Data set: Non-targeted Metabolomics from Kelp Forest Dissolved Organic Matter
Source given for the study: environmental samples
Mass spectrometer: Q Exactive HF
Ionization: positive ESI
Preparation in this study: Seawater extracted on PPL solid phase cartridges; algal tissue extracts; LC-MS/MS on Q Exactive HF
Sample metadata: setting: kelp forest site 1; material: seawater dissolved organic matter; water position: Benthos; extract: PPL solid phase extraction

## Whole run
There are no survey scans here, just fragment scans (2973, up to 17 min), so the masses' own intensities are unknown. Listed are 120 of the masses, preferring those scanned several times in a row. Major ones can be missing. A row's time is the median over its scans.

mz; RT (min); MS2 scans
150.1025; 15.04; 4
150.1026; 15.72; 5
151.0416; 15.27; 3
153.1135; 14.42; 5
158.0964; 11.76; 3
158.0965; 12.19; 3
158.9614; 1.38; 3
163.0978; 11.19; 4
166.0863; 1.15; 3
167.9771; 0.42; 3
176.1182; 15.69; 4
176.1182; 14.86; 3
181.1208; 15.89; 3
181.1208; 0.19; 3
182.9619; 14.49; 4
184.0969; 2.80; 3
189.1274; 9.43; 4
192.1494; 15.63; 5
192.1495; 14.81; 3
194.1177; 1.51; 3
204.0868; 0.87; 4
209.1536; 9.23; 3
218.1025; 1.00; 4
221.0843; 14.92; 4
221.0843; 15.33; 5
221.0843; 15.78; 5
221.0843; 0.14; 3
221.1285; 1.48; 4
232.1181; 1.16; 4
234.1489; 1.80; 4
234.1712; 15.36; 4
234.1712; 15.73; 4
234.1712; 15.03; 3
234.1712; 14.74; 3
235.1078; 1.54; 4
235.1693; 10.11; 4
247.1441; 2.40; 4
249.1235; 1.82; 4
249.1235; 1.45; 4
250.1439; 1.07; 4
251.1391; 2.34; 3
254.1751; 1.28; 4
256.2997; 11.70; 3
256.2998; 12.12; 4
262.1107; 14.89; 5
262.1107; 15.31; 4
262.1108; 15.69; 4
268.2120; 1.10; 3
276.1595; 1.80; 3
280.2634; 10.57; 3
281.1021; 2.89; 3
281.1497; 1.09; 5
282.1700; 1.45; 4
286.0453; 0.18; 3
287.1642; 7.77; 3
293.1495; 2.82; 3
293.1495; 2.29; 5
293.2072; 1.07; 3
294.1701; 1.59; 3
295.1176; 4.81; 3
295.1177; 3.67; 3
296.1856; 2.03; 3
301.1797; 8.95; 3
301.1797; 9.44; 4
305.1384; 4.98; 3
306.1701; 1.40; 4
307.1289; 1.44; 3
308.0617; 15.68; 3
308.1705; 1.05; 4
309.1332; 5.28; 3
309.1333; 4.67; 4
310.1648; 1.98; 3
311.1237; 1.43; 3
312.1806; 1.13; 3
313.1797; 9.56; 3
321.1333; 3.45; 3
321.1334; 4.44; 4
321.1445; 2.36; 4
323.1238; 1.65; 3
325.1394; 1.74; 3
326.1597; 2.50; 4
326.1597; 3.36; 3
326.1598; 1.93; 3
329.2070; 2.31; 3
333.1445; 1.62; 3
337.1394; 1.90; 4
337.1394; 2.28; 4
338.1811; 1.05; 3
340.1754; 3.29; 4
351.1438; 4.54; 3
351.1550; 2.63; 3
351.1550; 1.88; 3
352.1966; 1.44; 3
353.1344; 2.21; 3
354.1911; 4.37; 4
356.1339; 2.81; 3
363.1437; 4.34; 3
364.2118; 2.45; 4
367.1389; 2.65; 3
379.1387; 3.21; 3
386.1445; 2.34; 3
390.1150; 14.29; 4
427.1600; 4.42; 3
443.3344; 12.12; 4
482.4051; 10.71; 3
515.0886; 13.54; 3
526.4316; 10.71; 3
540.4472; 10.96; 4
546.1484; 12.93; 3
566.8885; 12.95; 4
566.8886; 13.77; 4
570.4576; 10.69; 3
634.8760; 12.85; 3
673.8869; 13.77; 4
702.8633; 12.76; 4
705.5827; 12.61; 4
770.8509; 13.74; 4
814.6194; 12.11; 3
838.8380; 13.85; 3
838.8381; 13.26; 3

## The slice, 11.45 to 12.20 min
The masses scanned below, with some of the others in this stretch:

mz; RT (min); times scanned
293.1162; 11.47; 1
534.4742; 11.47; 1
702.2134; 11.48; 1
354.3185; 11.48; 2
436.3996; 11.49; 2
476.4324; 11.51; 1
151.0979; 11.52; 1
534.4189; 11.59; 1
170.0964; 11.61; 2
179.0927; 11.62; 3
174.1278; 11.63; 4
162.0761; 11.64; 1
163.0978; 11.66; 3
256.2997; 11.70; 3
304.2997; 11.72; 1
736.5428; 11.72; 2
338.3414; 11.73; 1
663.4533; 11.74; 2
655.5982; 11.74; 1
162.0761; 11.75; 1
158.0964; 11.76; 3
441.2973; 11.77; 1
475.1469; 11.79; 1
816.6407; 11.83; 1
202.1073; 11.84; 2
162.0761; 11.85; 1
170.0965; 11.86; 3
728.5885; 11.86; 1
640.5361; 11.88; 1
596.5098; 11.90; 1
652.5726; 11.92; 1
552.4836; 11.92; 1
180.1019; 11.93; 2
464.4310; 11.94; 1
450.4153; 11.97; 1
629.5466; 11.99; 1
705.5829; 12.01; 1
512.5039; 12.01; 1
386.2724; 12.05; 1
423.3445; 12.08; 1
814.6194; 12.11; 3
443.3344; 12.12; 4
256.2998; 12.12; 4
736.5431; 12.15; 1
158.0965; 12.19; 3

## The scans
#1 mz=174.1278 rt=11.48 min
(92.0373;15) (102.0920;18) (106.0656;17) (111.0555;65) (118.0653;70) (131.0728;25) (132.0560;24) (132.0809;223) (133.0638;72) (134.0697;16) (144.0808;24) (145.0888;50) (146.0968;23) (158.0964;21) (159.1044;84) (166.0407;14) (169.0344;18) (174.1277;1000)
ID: [M+H]+ of C12H15N, probably 2,2,4-Trimethyl-1,2-dihydroquinoline, CC1=CC(C)(C)Nc2ccccc21. Estimated probability 0.84.
Ranked candidates for C12H15N [M+H]+: 0.84 2,2,4-Trimethyl-1,2-dihydroquinoline, CC1=CC(C)(C)Nc2ccccc21 | 0.16 not listed
Annotated peaks: 106.0656: C7H8N+ | 118.0653: C8H8N+ | 131.0728: C9H9N+• | 132.0809: C9H10N+ | 144.0808: C10H10N+ | 145.0888: C10H11N+• | 146.0968: C10H12N+ | 158.0964: C11H12N+ | 159.1044: C11H13N+• | 174.1277: C12H16N+ (precursor)

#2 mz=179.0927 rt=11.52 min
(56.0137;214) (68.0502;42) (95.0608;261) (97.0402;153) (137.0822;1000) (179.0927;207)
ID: Best ion formula, uncertain: C8H11N4O+. Estimated probability 0.80.
Annotated peaks: 56.0137: C2H2NO+ | 68.0502: C4H6N+ | 95.0608: C5H7N2+ | 97.0402: C4H5N2O+ | 137.0822: C6H9N4+ | 179.0927: C8H11N4O+ (precursor)

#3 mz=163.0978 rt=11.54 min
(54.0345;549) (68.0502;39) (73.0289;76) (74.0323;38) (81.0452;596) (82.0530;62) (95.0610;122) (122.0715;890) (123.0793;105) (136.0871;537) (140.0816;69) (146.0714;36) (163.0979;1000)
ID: Ion formula C8H11N4+; adduct and structure open. Estimated probability 1.00.
Annotated peaks: 54.0345: C3H4N+ | 68.0502: C4H6N+ | 81.0452: C4H5N2+ | 95.0610: C5H7N2+ | 122.0715: C6H8N3+ | 123.0793: C6H9N3+• | 136.0871: C7H10N3+ | 146.0714: C8H8N3+ | 163.0979: C8H11N4+ (precursor)

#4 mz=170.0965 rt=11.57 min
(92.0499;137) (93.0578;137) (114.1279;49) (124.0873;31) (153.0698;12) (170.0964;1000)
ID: Ion formula C12H12N+; adduct and structure open. Estimated probability 1.00.
Annotated peaks: 92.0499: C6H6N+ | 93.0578: C6H7N+• | 153.0698: C12H9+ | 170.0964: C12H12N+ (precursor)

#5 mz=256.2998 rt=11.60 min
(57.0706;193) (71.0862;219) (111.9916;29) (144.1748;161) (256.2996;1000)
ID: Ion formula C17H38N+; adduct and structure open. Estimated probability 1.00. Likely class: Organonitrogen compounds.
Annotated peaks: 57.0706: C4H9+ | 71.0862: C5H11+ | 144.1748: C9H22N+ | 256.2996: C17H38N+ (precursor)

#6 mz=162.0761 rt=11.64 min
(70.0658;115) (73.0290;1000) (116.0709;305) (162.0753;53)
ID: Ion formula C6H12NO4+; adduct and structure open. Estimated probability 0.99.
Annotated peaks: 70.0658: C4H8N+ | 73.0290: C3H5O2+ | 116.0709: C5H10NO2+ | 162.0753: C6H12NO4+ (precursor)

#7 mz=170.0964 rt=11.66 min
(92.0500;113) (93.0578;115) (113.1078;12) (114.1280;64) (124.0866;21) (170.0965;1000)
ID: Ion formula C12H12N+; adduct and structure open. Estimated probability 1.00.
Annotated peaks: 92.0500: C6H6N+ | 93.0578: C6H7N+• | 170.0965: C12H12N+ (precursor)

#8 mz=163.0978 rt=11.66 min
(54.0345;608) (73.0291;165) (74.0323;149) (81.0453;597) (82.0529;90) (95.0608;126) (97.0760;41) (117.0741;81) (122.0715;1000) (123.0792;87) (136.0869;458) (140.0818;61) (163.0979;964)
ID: Ion formula C8H11N4+; adduct and structure open. Estimated probability 1.00.
Annotated peaks: 54.0345: C3H4N+ | 81.0453: C4H5N2+ | 95.0608: C5H7N2+ | 97.0760: C5H9N2+ | 122.0715: C6H8N3+ | 136.0869: C7H10N3+ | 163.0979: C8H11N4+ (precursor)

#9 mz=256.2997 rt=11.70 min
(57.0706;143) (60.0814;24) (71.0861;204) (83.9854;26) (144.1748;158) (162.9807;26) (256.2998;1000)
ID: Ion formula C17H38N+; adduct and structure open. Estimated probability 1.00.
Annotated peaks: 57.0706: C4H9+ | 60.0814: C3H10N+ | 71.0861: C5H11+ | 144.1748: C9H22N+ | 256.2998: C17H38N+ (precursor)

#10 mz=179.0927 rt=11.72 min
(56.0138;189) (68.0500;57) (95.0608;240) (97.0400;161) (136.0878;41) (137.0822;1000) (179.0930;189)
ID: Ion formula C8H11N4O+; adduct and structure open. Estimated probability 1.00.
Annotated peaks: 56.0138: C2H2NO+ | 68.0500: C4H6N+ | 95.0608: C5H7N2+ | 97.0400: C4H5N2O+ | 136.0878: C7H10N3+ | 137.0822: C6H9N4+ | 179.0930: C8H11N4O+ (precursor)

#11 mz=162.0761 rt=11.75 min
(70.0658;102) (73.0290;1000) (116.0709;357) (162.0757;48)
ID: Ion formula C6H12NO4+; adduct and structure open. Estimated probability 0.99.
Annotated peaks: 70.0658: C4H8N+ | 73.0290: C3H5O2+ | 116.0709: C5H10NO2+ | 162.0757: C6H12NO4+ (precursor)

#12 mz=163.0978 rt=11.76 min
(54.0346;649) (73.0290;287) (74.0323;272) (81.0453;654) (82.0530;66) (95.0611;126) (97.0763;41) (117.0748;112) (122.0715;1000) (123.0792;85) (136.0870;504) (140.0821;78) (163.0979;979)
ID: Ion formula C8H11N4+; adduct and structure open. Estimated probability 1.00.
Annotated peaks: 54.0346: C3H4N+ | 81.0453: C4H5N2+ | 95.0611: C5H7N2+ | 97.0763: C5H9N2+ | 122.0715: C6H8N3+ | 136.0870: C7H10N3+ | 163.0979: C8H11N4+ (precursor)

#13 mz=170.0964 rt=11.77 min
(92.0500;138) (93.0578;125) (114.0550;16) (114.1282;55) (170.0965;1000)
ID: Ion formula C12H12N+; adduct and structure open. Estimated probability 1.00. Likely class: Benzene and substituted derivatives.
Annotated peaks: 92.0500: C6H6N+ | 93.0578: C6H7N+• | 170.0965: C12H12N+ (precursor)

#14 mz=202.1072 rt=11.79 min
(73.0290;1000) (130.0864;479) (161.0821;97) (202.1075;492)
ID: Ion formula C9H16NO4+; adduct and structure open. Estimated probability 0.99.
Annotated peaks: 73.0290: C3H5O2+ | 130.0864: C6H12NO2+ | 161.0821: C7H13O4+ | 202.1075: C9H16NO4+ (precursor)

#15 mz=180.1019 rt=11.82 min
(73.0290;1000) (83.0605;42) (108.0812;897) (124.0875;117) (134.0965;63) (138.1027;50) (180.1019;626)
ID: Ion formula C10H14NO2+; adduct and structure open. Estimated probability 1.00.
Annotated peaks: 73.0290: C3H5O2+ | 108.0812: C7H10N+ | 134.0965: C9H12N+ | 180.1019: C10H14NO2+ (precursor)

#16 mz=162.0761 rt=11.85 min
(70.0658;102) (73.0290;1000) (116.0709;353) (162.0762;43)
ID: Ion formula C6H12NO4+; adduct and structure open. Estimated probability 0.99.
Annotated peaks: 70.0658: C4H8N+ | 73.0290: C3H5O2+ | 116.0709: C5H10NO2+ | 162.0762: C6H12NO4+ (precursor)

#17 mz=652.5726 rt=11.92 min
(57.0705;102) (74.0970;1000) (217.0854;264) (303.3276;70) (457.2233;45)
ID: Fragments with one fitting formula: 74.0970 C4H12N+, 57.0705 C4H9+.

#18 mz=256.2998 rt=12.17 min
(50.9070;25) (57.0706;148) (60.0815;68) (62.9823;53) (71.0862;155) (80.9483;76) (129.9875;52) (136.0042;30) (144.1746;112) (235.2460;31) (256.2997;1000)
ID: Ion formula C17H38N+; adduct and structure open. Estimated probability 1.00.
Annotated peaks: 57.0706: C4H9+ | 60.0815: C3H10N+ | 71.0862: C5H11+ | 144.1746: C9H22N+ | 256.2997: C17H38N+ (precursor)

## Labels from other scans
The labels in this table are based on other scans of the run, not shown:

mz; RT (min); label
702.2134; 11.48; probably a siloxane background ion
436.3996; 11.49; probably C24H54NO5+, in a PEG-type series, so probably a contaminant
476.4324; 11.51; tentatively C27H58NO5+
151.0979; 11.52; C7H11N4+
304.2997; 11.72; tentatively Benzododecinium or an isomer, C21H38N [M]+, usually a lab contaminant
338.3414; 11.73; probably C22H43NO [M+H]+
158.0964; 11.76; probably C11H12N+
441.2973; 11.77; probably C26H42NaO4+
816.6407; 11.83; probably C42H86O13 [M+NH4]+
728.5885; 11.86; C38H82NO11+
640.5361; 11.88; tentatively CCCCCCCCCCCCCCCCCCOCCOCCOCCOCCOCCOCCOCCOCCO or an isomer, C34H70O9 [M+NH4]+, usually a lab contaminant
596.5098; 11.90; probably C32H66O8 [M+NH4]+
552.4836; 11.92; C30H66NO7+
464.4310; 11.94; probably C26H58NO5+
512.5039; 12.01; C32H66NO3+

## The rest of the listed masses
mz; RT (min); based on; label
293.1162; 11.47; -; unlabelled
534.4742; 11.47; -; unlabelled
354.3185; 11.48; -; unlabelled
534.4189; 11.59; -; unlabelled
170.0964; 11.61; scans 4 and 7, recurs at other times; C12H12N+ (perhaps background, or a peak's tail)
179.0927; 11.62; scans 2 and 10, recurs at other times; tentatively C8H11N4O+ (perhaps background, or a peak's tail)
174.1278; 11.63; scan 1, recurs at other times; likely 2,2,4-Trimethyl-1,2-dihydroquinoline, C12H15N [M+H]+, usually a lab contaminant (perhaps background, or a peak's tail)
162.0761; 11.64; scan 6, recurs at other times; C6H12NO4+ (perhaps background, or a peak's tail)
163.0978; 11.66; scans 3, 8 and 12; C8H11N4+
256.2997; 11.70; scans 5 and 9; C17H38N+
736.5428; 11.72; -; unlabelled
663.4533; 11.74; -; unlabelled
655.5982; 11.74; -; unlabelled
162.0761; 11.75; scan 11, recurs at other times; C6H12NO4+ (perhaps background, or a peak's tail)
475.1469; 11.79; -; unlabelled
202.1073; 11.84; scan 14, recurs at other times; C9H16NO4+ (perhaps background, or a peak's tail)
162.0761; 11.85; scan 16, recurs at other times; C6H12NO4+ (perhaps background, or a peak's tail)
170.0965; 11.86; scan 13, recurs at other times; C12H12N+ (perhaps background, or a peak's tail)
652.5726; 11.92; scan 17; unlabelled
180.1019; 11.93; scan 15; C10H14NO2+
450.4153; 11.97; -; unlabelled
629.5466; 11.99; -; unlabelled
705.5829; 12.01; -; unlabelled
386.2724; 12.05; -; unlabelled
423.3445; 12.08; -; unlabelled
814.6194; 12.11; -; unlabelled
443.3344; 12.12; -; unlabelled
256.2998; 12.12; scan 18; C17H38N+
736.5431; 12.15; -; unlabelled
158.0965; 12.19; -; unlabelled